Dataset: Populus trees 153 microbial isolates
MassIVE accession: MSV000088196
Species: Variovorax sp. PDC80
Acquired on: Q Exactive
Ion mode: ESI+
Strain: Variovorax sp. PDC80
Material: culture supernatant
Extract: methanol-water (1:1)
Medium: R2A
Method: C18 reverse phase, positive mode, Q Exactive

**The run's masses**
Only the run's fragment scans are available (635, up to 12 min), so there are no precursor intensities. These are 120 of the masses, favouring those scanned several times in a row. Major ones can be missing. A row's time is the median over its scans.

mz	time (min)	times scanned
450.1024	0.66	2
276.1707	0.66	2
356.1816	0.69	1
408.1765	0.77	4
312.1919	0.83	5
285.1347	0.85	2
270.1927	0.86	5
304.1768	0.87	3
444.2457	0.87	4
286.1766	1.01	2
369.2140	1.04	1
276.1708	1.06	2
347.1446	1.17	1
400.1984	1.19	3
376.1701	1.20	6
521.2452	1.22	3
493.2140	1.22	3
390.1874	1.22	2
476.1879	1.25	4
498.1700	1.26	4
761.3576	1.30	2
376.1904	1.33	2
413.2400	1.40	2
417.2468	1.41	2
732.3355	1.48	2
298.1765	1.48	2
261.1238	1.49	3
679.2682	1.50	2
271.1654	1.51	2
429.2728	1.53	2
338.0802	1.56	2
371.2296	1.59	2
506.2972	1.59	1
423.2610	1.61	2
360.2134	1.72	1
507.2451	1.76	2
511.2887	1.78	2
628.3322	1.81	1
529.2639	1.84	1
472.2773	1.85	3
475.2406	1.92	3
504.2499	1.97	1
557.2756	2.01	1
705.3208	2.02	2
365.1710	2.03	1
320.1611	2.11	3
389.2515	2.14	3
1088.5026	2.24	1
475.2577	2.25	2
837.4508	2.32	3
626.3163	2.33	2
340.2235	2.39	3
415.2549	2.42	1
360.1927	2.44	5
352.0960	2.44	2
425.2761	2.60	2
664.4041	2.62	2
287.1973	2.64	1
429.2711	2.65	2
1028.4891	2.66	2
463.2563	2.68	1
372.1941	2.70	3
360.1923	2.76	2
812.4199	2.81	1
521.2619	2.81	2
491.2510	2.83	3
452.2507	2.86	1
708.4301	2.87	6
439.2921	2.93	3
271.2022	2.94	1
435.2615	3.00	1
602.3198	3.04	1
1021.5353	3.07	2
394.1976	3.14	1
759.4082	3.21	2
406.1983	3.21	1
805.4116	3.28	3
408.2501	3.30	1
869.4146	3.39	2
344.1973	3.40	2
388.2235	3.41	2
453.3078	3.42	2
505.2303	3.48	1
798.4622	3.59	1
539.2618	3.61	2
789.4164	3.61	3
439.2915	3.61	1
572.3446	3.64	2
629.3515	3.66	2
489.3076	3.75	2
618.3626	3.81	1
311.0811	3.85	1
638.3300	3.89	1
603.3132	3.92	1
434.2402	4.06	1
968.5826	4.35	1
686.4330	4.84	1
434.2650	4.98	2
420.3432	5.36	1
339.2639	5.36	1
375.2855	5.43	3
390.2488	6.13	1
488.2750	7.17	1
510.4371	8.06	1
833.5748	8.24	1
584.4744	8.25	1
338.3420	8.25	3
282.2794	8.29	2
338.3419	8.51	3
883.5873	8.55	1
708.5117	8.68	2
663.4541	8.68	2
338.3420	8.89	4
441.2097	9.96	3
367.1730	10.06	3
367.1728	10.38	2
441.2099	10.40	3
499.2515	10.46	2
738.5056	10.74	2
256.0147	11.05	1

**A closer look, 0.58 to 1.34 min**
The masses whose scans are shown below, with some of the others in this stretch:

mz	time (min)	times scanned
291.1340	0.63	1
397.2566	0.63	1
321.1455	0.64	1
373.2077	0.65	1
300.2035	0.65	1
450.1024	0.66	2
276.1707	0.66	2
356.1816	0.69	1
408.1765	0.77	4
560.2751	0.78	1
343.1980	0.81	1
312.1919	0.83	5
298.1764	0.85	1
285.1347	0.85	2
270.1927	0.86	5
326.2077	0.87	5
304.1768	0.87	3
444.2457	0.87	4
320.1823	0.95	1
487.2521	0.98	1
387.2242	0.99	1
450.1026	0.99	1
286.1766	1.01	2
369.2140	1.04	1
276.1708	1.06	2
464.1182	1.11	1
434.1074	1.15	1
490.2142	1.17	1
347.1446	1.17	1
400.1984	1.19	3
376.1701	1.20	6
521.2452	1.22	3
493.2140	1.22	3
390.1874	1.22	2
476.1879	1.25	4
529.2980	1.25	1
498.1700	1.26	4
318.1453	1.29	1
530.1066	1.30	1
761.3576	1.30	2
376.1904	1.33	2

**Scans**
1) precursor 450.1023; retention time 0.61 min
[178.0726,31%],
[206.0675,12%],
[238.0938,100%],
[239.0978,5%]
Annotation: Composition C14H21N5O10P+; not identified further. Class: Purine nucleotides.
Assigned peaks:
- 178.0726: C7H8N5O+
- 206.0675: C8H8N5O2+
- 238.0938: C9H12N5O3+

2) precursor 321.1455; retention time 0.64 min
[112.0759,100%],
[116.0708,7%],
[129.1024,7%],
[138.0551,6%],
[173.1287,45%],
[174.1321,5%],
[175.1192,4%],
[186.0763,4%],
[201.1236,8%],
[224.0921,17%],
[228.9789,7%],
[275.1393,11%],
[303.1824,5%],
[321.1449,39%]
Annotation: C16H21N2O5+; most likely C16H20N2O5 as [M+H]+. No structure assigned.
Assigned peaks:
- 112.0759: C6H10NO+
- 116.0708: C5H10NO2+
- 138.0551: C7H8NO2+ (loss of C9H13NO3)
- 173.1287: C8H17N2O2+ (loss of C8H4O3)
- 186.0763: C8H12NO4+ (loss of C8H9NO)
- 201.1236: C9H17N2O3+ (loss of C7H4O2)
- 224.0921: C11H14NO4+ (loss of C5H7NO)
- 275.1393: C15H19N2O3+ (loss of CH2O2)
- 321.1449: C16H21N2O5+ precursor

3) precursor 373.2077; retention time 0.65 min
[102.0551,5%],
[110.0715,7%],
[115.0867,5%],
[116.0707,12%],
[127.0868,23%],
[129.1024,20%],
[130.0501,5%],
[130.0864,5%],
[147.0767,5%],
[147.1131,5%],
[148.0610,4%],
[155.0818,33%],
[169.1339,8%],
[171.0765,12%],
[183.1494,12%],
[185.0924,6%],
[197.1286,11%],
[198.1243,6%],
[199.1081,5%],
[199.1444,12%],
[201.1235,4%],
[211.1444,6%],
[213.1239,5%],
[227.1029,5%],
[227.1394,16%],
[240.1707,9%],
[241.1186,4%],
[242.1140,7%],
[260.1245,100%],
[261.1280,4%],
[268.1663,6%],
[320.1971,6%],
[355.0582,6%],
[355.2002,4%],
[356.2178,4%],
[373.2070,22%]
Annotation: C16H29N4O6+; most likely C16H28N4O6 as [M+H]+. No structure assigned.
Assigned peaks:
- 102.0551: C4H8NO2+
- 110.0715: C5H8N3+
- 115.0867: C5H11N2O+
- 116.0707: C5H10NO2+
- 127.0868: C6H11N2O+
- 130.0501: C5H8NO3+
- 130.0864: C6H12NO2+
- 147.0767: C5H11N2O3+
- 147.1131: C6H15N2O2+
- 148.0610: C5H10NO4+
- 155.0818: C7H11N2O2+
- 169.1339: C9H17N2O+
- 171.0765: C7H11N2O3+
- 183.1494: C10H19N2O+ (loss of C6H10N2O5)
- 185.0924: C8H13N2O3+ (loss of C8H16N2O3)
- 197.1286: C10H17N2O2+ (loss of C6H12N2O4)
- 198.1243: C9H16N3O2+ (loss of C7H13NO4)
- 199.1081: C9H15N2O3+ (loss of C7H14N2O3)
- 199.1444: C10H19N2O2+ (loss of C6H10N2O4)
- 201.1235: C9H17N2O3+ (loss of C7H12N2O3)
- 211.1444: C11H19N2O2+ (loss of C5H10N2O4)
- 213.1239: C10H17N2O3+ (loss of C6H12N2O3)
- 227.1029: C10H15N2O4+ (loss of C6H14N2O2)
- 227.1394: C11H19N2O3+ (loss of C5H10N2O3)
- 240.1707: C12H22N3O2+ (loss of C4H7NO4)
- 241.1186: C11H17N2O4+ (loss of C5H12N2O2)
- 242.1140: C10H16N3O4+ (loss of C6H13NO2)
- 260.1245: C10H18N3O5+ (loss of C6H11NO)
- 268.1663: C13H22N3O3+ (loss of C3H7NO3)
- 373.2070: C16H29N4O6+ precursor

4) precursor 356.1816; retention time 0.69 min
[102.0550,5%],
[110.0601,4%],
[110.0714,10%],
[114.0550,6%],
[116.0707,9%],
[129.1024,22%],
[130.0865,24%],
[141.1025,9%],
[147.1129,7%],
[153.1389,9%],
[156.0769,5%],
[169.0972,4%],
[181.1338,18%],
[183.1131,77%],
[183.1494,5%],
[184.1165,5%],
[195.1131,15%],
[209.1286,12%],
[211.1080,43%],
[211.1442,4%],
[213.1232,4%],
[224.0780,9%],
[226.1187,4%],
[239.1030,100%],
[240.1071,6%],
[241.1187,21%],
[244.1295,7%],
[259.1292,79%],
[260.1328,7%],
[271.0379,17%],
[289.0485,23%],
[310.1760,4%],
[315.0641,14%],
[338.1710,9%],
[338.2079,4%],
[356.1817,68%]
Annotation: C16H26N3O6+; most likely C16H25N3O6 as [M+H]+. No structure assigned.
Assigned peaks:
- 102.0550: C4H8NO2+
- 110.0601: C6H8NO+
- 110.0714: C5H8N3+
- 114.0550: C5H8NO2+
- 116.0707: C5H10NO2+
- 130.0865: C6H12NO2+
- 141.1025: C7H13N2O+
- 147.1129: C6H15N2O2+
- 153.1389: C9H17N2+
- 156.0769: C6H10N3O2+
- 169.0972: C8H13N2O2+ (loss of C8H13NO4)
- 181.1338: C10H17N2O+ (loss of C6H9NO5)
- 183.1131: C9H15N2O2+ (loss of C7H11NO4)
- 183.1494: C10H19N2O+ (loss of C6H7NO5)
- 195.1131: C10H15N2O2+ (loss of C6H11NO4)
- 209.1286: C11H17N2O2+ (loss of C5H9NO4)
- 211.1080: C10H15N2O3+ (loss of C6H11NO3)
- 211.1442: C11H19N2O2+ (loss of C5H7NO4)
- 213.1232: C10H17N2O3+ (loss of C6H9NO3)
- 226.1187: C10H16N3O3+ (loss of C6H10O3)
- 239.1030: C11H15N2O4+ (loss of C5H11NO2)
- 241.1187: C11H17N2O4+ (loss of C5H9NO2)
- 244.1295: C10H18N3O4+ (loss of C6H8O2)
- 259.1292: C11H19N2O5+ (loss of C5H7NO)
- 310.1760: C15H24N3O4+ (loss of CH2O2)
- 338.1710: C16H24N3O5+ (loss of H2O)
- 356.1817: C16H26N3O6+ precursor

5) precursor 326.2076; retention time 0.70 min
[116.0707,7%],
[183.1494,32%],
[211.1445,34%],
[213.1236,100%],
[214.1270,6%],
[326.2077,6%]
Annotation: C16H28N3O4+; most likely C16H27N3O4 as [M+H]+. No structure assigned. Class: Polypeptides.
Chance of each structure for C16H27N3O4 [M+H]+:
- Ile-Pro-Pro, CCC(C)C(N)C(=O)N1CCCC1C(=O)N1CCCC1C(=O)O, p=0.47
- Leu-Pro-Pro, CC(C)CC(N)C(=O)N1CCCC1C(=O)N1CCCC1C(=O)O, p=0.32
- other, p=0.21
Assigned peaks:
- 116.0707: C5H10NO2+
- 183.1494: C10H19N2O+ (loss of C6H9NO3)
- 211.1445: C11H19N2O2+ (loss of C5H9NO2)
- 213.1236: C10H17N2O3+ (loss of C6H11NO)
- 326.2077: C16H28N3O4+ precursor

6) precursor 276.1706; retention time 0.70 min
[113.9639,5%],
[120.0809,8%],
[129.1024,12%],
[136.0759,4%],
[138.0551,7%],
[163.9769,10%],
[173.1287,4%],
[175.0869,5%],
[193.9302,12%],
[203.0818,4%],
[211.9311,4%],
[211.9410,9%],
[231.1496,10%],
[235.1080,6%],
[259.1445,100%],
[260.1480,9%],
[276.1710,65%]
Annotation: Composition C15H22N3O2+; not identified further. Class: Carboxylic acids and derivatives.
Chance of each structure for C15H21N3O2 [M+H]+:
- 3-(4-aminobutyl)-6-benzylpiperazine-2,5-dione, NCCCCC1NC(=O)C(Cc2ccccc2)NC1=O, p=0.39
- other, p=0.61
Assigned peaks:
- 136.0759: C8H10NO+ (loss of C7H12N2O)
- 138.0551: C7H8NO2+ (loss of C8H14N2)
- 173.1287: C8H17N2O2+ (loss of C7H5N)
- 175.0869: C10H11N2O+ (loss of C5H11NO)
- 203.0818: C11H11N2O2+ (loss of C4H11N)
- 231.1496: C14H19N2O+ (loss of CH3NO)
- 259.1445: C15H19N2O2+ (loss of NH3)
- 276.1710: C15H22N3O2+ precursor

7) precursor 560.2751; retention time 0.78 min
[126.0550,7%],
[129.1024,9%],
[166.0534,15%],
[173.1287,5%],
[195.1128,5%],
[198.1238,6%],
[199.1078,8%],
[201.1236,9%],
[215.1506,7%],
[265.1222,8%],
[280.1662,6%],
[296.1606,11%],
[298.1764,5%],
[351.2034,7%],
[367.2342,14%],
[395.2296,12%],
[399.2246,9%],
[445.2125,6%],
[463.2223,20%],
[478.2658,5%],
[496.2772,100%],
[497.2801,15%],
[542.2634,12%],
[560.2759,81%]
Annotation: C24H42N5O8S+; most likely C24H41N5O8S as [M+H]+. No structure assigned. Class: Polypeptides.
Chance of each structure for C24H41N5O8S [M+H]+:
- CC(C)C(NC(=O)C(NC(=O)C1CCCN1C(=O)C1CCCN1)C(C)O)C(=O)NC(CCS(C)=O)C(=O)O (in silico), p=0.15
- other, p=0.85
Assigned peaks:
- 126.0550: C6H8NO2+
- 166.0534: C5H12NO3S+
- 173.1287: C8H17N2O2+
- 195.1128: C10H15N2O2+
- 198.1238: C9H16N3O2+
- 199.1078: C9H15N2O3+
- 201.1236: C9H17N2O3+
- 215.1506: C9H19N4O2+
- 280.1662: C14H22N3O3+
- 296.1606: C14H22N3O4+
- 298.1764: C14H24N3O4+
- 351.2034: C17H27N4O4+
- 395.2296: C19H31N4O5+ (loss of C5H11NO3S)
- 399.2246: C18H31N4O6+ (loss of C6H11NO2S)
- 445.2125: C19H33N4O6S+ (loss of C5H9NO2)
- 463.2223: C19H35N4O7S+ (loss of C5H7NO)
- 478.2658: C23H36N5O6+
- 496.2772: C23H38N5O7+ (loss of CH4OS)
- 542.2634: C24H40N5O7S+ (loss of H2O)
- 560.2759: C24H42N5O8S+ precursor

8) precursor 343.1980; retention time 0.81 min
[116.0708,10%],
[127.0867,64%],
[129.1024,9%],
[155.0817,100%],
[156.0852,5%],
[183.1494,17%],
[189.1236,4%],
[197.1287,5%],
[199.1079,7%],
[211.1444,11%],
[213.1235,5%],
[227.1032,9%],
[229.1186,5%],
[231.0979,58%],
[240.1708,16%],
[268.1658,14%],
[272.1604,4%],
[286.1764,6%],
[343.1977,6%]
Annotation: C15H27N4O5+; most likely C15H26N4O5 as [M+H]+. No structure assigned. Class: Polypeptides.
Assigned peaks:
- 116.0708: C5H10NO2+
- 127.0867: C6H11N2O+
- 155.0817: C7H11N2O2+ (loss of C8H16N2O3)
- 183.1494: C10H19N2O+ (loss of C5H8N2O4)
- 189.1236: C8H17N2O3+ (loss of C7H10N2O2)
- 197.1287: C10H17N2O2+ (loss of C5H10N2O3)
- 199.1079: C9H15N2O3+ (loss of C6H12N2O2)
- 211.1444: C11H19N2O2+ (loss of C4H8N2O3)
- 213.1235: C10H17N2O3+ (loss of C5H10N2O2)
- 227.1032: C10H15N2O4+ (loss of C5H12N2O)
- 229.1186: C10H17N2O4+ (loss of C5H10N2O)
- 231.0979: C9H15N2O5+ (loss of C6H12N2)
- 240.1708: C12H22N3O2+ (loss of C3H5NO3)
- 268.1658: C13H22N3O3+ (loss of C2H5NO2)
- 272.1604: C12H22N3O4+ (loss of C3H5NO)
- 286.1764: C13H24N3O4+ (loss of C2H3NO)
- 343.1977: C15H27N4O5+ precursor

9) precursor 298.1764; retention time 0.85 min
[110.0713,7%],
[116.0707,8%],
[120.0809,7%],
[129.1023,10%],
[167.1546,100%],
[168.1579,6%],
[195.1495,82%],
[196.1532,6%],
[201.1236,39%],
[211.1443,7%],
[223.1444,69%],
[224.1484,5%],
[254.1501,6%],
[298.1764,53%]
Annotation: Best ion formula, uncertain: C14H24N3O4+.
Assigned peaks:
- 110.0713: C5H8N3+ (loss of C9H16O4)
- 116.0707: C5H10NO2+ (loss of C9H14N2O2)
- 167.1546: C10H19N2+ (loss of C4H5NO4)
- 195.1495: C11H19N2O+ (loss of C3H5NO3)
- 201.1236: C9H17N2O3+ (loss of C5H7NO)
- 211.1443: C11H19N2O2+ (loss of C3H5NO2)
- 223.1444: C12H19N2O2+ (loss of C2H5NO2)
- 254.1501: C12H20N3O3+ (loss of C2H4O)
- 298.1764: C14H24N3O4+ precursor

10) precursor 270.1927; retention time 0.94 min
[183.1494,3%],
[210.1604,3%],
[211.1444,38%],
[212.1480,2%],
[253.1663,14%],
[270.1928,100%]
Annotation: C12H24N5O2+; most likely C12H23N5O2 as [M+H]+. No structure assigned. Class: Carboxylic acids and derivatives.
Chance of each structure for C12H23N5O2 [M+H]+:
- cyclo(L-Leu-Arg), CC(C)CC1NC(=O)C(CCCNC(=N)N)NC1=O, p=0.42
- CCC(C)C1NC(=O)C(CCCNC(=N)N)NC1=O (in silico), p=0.04
- other, p=0.54
Assigned peaks:
- 183.1494: C10H19N2O+ (loss of C2H5N3O)
- 210.1604: C11H20N3O+ (loss of CH4N2O)
- 211.1444: C11H19N2O2+ (loss of CH5N3)
- 253.1663: C12H21N4O2+ (loss of NH3)
- 270.1928: C12H24N5O2+ precursor

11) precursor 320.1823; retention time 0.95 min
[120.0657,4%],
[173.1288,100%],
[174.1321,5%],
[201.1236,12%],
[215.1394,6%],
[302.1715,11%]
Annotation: C13H26N3O6+; most likely C13H25N3O6 as [M+H]+. No structure assigned.
Chance of each structure for C13H25N3O6 [M+H]+:
- Ser-Leu-Thr, CC(C)CC(NC(=O)C(N)CO)C(=O)NC(C(=O)O)C(C)O, p=0.06
- Ser-Ile-Thr, CCC(C)C(NC(=O)C(N)CO)C(=O)NC(C(=O)O)C(C)O, p=0.04
- other, p=0.90
Assigned peaks:
- 173.1288: C8H17N2O2+ (loss of C5H9NO4)
- 201.1236: C9H17N2O3+ (loss of C4H9NO3)
- 215.1394: C10H19N2O3+ (loss of C3H7NO3)
- 302.1715: C13H24N3O5+ (loss of H2O)

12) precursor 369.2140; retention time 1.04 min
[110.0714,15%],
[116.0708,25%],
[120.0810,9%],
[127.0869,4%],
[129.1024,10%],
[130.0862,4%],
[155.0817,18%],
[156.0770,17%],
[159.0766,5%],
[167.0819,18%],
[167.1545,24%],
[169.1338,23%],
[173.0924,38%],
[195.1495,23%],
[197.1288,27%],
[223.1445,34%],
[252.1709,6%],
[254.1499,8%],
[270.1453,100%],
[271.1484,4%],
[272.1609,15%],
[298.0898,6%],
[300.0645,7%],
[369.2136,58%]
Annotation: C17H29N4O5+; most likely C17H28N4O5 as [M+H]+. No structure assigned.
Assigned peaks:
- 110.0714: C5H8N3+
- 116.0708: C5H10NO2+
- 127.0869: C6H11N2O+
- 130.0862: C6H12NO2+
- 155.0817: C7H11N2O2+
- 156.0770: C6H10N3O2+
- 159.0766: C6H11N2O3+
- 167.0819: C8H11N2O2+
- 167.1545: C10H19N2+
- 169.1338: C9H17N2O+
- 173.0924: C7H13N2O3+ (loss of C10H16N2O2)
- 195.1495: C11H19N2O+ (loss of C6H10N2O4)
- 197.1288: C10H17N2O2+ (loss of C7H12N2O3)
- 223.1445: C12H19N2O2+ (loss of C5H10N2O3)
- 252.1709: C13H22N3O2+ (loss of C4H7NO3)
- 254.1499: C12H20N3O3+ (loss of C5H9NO2)
- 270.1453: C12H20N3O4+ (loss of C5H9NO)
- 272.1609: C12H22N3O4+ (loss of C5H7NO)
- 369.2136: C17H29N4O5+ precursor

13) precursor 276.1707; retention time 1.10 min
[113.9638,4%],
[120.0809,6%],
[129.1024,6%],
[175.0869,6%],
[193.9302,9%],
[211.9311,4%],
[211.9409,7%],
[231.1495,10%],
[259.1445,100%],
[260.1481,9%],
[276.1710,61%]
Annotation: C15H22N3O2+; most likely C15H21N3O2 as [M+H]+. No structure assigned. Class: Carboxylic acids and derivatives.
Chance of each structure for C15H21N3O2 [M+H]+:
- 3-(4-aminobutyl)-6-benzylpiperazine-2,5-dione, NCCCCC1NC(=O)C(Cc2ccccc2)NC1=O, p=0.39
- other, p=0.61
Assigned peaks:
- 175.0869: C10H11N2O+ (loss of C5H11NO)
- 231.1495: C14H19N2O+ (loss of CH3NO)
- 259.1445: C15H19N2O2+ (loss of NH3)
- 276.1710: C15H22N3O2+ precursor

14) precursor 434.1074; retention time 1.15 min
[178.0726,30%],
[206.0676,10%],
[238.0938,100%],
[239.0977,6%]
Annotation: C14H21N5O9P+; most likely C14H20N5O9P as [M+H]+. No structure assigned.
Chance of each structure for C14H20N5O9P [M+H]+:
- COC(=O)C(C)Nc1nc2c(ncn2C2CC(O)C(COP(=O)(O)O)O2)c(=O)[nH]1 (in silico), p=0.20
- other, p=0.80
Assigned peaks:
- 178.0726: C7H8N5O+
- 206.0676: C8H8N5O2+
- 238.0938: C9H12N5O3+ (loss of C5H9O6P)

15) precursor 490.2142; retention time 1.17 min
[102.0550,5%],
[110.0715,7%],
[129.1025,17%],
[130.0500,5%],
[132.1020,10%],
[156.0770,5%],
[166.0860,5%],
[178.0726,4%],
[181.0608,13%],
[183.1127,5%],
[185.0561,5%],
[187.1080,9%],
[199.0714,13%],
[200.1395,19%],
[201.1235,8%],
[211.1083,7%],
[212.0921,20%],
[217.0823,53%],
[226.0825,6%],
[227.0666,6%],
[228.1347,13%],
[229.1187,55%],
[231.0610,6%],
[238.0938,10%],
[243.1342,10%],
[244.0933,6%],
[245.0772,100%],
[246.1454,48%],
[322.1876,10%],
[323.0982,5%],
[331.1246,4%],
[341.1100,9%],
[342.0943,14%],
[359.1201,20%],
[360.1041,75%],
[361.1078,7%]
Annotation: C19H32N5O10+; most likely C19H31N5O10 as [M+H]+. No structure assigned. Class: Polypeptides.
Assigned peaks:
- 102.0550: C4H8NO2+
- 110.0715: C5H8N3+
- 130.0500: C5H8NO3+
- 132.1020: C6H14NO2+
- 156.0770: C6H10N3O2+
- 166.0860: C9H12NO2+
- 178.0726: C7H8N5O+
- 181.0608: C8H9N2O3+
- 183.1127: C9H15N2O2+
- 185.0561: C7H9N2O4+
- 187.1080: C8H15N2O3+
- 199.0714: C8H11N2O4+
- 200.1395: C9H18N3O2+
- 201.1235: C9H17N2O3+
- 211.1083: C10H15N2O3+
- 212.0921: C10H14NO4+
- 217.0823: C8H13N2O5+
- 226.0825: C9H12N3O4+
- 227.0666: C9H11N2O5+
- 228.1347: C10H18N3O3+
- 229.1187: C10H17N2O4+
- 231.0610: C8H11N2O6+
- 238.0938: C9H12N5O3+
- 243.1342: C11H19N2O4+
- 244.0933: C9H14N3O5+
- 245.0772: C9H13N2O6+
- 246.1454: C10H20N3O4+
- 323.0982: C12H19O10+ (loss of C7H13N5)
- 331.1246: C12H19N4O7+ (loss of C7H13NO3)
- 341.1100: C13H17N4O7+ (loss of C6H15NO3)
- 342.0943: C13H16N3O8+ (loss of C6H16N2O2)
- 359.1201: C13H19N4O8+ (loss of C6H13NO2)
- 360.1041: C13H18N3O9+ (loss of C6H14N2O)

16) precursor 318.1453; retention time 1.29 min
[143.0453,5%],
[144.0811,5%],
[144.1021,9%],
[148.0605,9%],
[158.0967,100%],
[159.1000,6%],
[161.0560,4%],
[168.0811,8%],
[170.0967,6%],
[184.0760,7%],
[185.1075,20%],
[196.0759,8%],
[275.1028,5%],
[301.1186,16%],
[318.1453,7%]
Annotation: C16H20N3O4+; most likely C16H19N3O4 as [M+H]+. No structure assigned. Class: Harmala alkaloids.
Chance of each structure for C16H19N3O4 [M+H]+:
- CC1NC(C(=O)NC(CO)C(=O)O)Cc2c1[nH]c1ccccc21 (in silico), p=0.14
- other, p=0.86
Assigned peaks:
- 143.0453: C5H7N2O3+ (loss of C11H13NO)
- 144.0811: C10H10N+ (loss of C6H10N2O4)
- 144.1021: C7H14NO2+ (loss of C9H6N2O2)
- 148.0605: C5H10NO4+ (loss of C11H10N2)
- 158.0967: C11H12N+ (loss of C5H8N2O4)
- 161.0560: C5H9N2O4+ (loss of C11H11N)
- 168.0811: C12H10N+ (loss of C4H10N2O4)
- 170.0967: C12H12N+ (loss of C4H8N2O4)
- 184.0760: C12H10NO+ (loss of C4H10N2O3)
- 185.1075: C12H13N2+ (loss of C4H7NO4)
- 196.0759: C13H10NO+ (loss of C3H10N2O3)
- 275.1028: C14H15N2O4+ (loss of C2H5N)
- 301.1186: C16H17N2O4+ (loss of NH3)
- 318.1453: C16H20N3O4+ precursor

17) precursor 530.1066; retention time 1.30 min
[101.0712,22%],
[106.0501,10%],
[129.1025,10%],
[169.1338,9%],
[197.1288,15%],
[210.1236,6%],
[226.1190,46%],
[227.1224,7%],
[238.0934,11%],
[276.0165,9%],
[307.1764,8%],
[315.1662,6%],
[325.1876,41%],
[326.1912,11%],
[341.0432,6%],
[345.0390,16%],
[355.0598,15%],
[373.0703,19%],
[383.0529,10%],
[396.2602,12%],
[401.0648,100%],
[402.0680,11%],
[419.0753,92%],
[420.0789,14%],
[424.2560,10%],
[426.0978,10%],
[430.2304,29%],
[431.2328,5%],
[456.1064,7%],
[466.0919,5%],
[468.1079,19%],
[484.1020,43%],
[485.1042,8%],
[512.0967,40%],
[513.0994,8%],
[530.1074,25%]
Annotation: Neutral losses: H2O to 512.0967, CH2O2 to 484.1020, C5H7NO3 to 401.0648. By mass alone: 169.1338 C9H17N2O+, 106.0501 C3H8NO3+, 101.0712 C4H9N2O+.

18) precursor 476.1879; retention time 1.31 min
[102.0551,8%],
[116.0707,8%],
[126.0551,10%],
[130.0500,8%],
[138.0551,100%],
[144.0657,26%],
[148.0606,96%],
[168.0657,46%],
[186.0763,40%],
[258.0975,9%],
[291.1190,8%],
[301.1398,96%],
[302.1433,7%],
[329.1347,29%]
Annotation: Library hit: (anNAM)-Ae; C19H29N3O11; [M+H]+; CC(=O)NC1C2OCC(O2)C(O)C1OC(C)C(=O)NC(C)C(=O)NC(CCC(=O)O)C(=O)O. (Organic acids and derivatives > Carboxylic acids and derivatives).
Assigned peaks:
- 102.0551: C4H8NO2+
- 116.0707: C5H10NO2+
- 126.0551: C6H8NO2+
- 130.0500: C5H8NO3+
- 138.0551: C7H8NO2+
- 144.0657: C6H10NO3+
- 148.0606: C5H10NO4+ from *NC(CCC(=O)O)C(=O)O
- 168.0657: C8H10NO3+
- 186.0763: C8H12NO4+ from *C1C(O)C2COC(O2)C1NC(C)=O
- 258.0975: C11H16NO6+ from *C(=O)C(C)OC1C(O)C2COC(O2)C1NC(C)=O
- 301.1398: C13H21N2O6+ from *C(C)NC(=O)C(C)OC1C(O)C2COC(O2)C1NC(C)=O
- 329.1347: C14H21N2O7+ from *C(=O)C(C)NC(=O)C(C)OC1C(O)C2COC(O2)C1NC(C)=O

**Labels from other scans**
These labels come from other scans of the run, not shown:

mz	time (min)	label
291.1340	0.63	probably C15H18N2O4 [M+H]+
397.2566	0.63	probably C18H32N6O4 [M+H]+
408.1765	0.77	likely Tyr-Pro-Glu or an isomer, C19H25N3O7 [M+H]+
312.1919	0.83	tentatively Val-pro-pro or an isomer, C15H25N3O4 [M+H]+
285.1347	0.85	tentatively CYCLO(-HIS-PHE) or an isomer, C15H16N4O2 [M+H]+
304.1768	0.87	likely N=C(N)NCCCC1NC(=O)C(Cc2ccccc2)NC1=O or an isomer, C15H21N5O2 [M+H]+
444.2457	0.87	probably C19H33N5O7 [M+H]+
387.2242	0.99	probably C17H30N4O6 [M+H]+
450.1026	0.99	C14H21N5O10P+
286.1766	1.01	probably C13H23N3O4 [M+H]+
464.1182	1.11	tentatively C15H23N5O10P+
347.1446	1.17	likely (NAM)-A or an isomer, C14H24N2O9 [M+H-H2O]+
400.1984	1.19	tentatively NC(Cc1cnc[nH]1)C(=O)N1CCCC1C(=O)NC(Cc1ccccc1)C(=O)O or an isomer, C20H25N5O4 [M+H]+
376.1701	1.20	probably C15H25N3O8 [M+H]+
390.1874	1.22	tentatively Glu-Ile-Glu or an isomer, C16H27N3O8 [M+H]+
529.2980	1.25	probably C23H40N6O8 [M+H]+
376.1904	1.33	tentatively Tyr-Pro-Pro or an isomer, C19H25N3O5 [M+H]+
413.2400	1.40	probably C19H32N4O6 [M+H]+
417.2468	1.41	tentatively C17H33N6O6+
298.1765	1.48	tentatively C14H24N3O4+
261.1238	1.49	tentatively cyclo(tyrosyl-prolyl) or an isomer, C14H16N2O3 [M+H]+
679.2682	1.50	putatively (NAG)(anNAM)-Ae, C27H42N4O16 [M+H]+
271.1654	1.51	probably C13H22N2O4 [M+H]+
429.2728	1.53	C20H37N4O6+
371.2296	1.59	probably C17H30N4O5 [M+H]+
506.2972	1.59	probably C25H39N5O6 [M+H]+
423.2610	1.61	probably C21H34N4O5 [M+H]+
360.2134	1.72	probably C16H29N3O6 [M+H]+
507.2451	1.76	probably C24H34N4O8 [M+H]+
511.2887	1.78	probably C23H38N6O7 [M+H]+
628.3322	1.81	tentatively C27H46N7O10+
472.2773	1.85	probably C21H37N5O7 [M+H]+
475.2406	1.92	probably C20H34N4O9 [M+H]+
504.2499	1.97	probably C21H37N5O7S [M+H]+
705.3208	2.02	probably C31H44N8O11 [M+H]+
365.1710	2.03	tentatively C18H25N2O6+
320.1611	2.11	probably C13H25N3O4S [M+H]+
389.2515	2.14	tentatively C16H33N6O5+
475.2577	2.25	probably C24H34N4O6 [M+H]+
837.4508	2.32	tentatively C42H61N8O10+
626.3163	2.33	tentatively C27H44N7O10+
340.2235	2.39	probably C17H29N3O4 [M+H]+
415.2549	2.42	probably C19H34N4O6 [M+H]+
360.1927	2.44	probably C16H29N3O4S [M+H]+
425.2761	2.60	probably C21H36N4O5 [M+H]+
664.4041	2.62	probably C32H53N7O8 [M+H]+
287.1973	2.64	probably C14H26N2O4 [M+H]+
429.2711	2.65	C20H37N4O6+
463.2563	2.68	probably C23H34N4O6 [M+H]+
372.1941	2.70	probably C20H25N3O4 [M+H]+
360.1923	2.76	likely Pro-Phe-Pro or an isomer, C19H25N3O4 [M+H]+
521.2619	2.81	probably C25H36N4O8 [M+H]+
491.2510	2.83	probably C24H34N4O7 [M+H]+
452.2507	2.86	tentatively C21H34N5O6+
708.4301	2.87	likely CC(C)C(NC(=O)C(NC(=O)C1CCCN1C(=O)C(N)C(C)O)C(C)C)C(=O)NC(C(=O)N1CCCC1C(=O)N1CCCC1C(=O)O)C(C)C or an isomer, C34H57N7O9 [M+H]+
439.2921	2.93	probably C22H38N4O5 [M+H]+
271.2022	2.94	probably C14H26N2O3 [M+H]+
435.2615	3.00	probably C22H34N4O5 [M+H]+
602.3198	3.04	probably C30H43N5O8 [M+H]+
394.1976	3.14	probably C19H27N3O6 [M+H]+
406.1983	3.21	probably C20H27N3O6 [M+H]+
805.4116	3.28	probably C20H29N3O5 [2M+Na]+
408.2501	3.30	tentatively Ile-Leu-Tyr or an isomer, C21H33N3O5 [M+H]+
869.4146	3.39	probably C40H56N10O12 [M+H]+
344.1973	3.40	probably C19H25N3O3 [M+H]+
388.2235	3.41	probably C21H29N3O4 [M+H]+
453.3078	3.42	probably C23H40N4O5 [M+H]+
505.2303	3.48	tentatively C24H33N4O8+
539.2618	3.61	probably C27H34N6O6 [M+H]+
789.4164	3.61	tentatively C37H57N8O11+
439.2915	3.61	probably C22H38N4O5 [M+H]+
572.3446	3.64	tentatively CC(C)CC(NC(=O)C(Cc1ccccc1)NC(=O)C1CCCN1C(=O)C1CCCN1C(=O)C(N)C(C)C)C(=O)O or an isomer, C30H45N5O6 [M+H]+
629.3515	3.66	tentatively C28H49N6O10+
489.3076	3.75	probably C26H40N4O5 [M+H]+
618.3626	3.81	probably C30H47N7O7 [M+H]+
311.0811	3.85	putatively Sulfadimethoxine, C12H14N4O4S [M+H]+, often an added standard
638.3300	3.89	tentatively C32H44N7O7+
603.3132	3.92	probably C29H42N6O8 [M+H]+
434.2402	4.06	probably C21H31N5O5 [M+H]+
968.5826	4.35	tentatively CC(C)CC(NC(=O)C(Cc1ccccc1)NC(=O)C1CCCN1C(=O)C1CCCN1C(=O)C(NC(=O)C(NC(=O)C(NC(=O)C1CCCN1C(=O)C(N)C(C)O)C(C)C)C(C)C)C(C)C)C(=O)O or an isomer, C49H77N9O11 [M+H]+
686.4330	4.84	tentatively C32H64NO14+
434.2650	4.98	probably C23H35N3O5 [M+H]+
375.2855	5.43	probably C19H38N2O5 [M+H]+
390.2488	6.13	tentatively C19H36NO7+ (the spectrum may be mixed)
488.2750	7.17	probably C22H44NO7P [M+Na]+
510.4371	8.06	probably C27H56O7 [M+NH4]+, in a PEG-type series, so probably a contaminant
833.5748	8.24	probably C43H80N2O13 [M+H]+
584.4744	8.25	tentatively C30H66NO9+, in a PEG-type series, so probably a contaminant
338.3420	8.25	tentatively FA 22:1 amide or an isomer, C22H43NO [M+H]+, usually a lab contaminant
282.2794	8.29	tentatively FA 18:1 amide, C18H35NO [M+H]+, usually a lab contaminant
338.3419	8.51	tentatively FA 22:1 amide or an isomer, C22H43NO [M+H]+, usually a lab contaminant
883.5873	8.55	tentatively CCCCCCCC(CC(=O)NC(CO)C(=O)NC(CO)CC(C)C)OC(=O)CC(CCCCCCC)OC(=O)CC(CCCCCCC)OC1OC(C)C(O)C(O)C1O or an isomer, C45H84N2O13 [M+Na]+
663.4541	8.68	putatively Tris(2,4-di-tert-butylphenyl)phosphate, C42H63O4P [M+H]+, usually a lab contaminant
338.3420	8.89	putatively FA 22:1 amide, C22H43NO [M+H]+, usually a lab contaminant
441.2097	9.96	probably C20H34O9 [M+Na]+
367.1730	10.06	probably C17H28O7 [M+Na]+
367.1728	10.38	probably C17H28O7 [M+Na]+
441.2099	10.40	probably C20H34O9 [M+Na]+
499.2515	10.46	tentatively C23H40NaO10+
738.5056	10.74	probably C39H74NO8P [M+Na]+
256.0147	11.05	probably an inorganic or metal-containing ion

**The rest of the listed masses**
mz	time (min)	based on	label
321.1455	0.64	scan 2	probably C16H20N2O5 [M+H]+
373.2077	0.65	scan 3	probably C16H28N4O6 [M+H]+
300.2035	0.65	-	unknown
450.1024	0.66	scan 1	C14H21N5O10P+
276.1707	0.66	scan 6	C15H22N3O2+
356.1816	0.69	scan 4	probably C16H25N3O6 [M+H]+
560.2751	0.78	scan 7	probably C24H41N5O8S [M+H]+
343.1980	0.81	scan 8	probably C15H26N4O5 [M+H]+
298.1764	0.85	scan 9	tentatively C14H24N3O4+
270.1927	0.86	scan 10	probably C12H23N5O2 [M+H]+
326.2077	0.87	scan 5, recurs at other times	probably C16H27N3O4 [M+H]+ (perhaps background, or a peak's tail)
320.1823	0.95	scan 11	probably C13H25N3O6 [M+H]+
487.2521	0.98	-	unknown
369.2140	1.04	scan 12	probably C17H28N4O5 [M+H]+
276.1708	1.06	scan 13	probably C15H21N3O2 [M+H]+
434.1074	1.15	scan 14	probably C14H20N5O9P [M+H]+
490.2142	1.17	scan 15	probably C19H31N5O10 [M+H]+
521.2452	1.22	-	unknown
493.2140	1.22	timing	probably [M+NH4]+ of the molecule that gives 476.1879 (putatively (anNAM)-Ae)
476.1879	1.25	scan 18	putatively (anNAM)-Ae, C19H29N3O11 [M+H]+
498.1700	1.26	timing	probably [M+Na]+ of the molecule that gives 476.1879 (putatively (anNAM)-Ae)
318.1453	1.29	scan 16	probably C16H19N3O4 [M+H]+
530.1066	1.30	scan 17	unknown
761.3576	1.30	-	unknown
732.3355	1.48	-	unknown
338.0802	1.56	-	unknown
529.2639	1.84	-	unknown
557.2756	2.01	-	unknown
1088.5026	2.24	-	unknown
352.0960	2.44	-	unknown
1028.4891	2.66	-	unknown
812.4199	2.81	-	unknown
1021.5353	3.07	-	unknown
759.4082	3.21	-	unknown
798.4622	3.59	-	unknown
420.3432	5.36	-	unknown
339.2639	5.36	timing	probably [M+H-2H2O]+ of the molecule that gives 375.2855 (C19H38N2O5)
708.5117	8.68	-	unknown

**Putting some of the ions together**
- At 1.25 min, 3 masses probably come from one molecule, putatively (anNAM)-Ae (C19H29N3O11): 476.1879 [M+H]+, 498.1700 [M+Na]+ and 493.2140 [M+NH4]+.
- At 5.43 min, 2 masses probably come from one molecule, C19H38N2O5: 375.2855 [M+H]+ and 339.2639 [M+H-2H2O]+.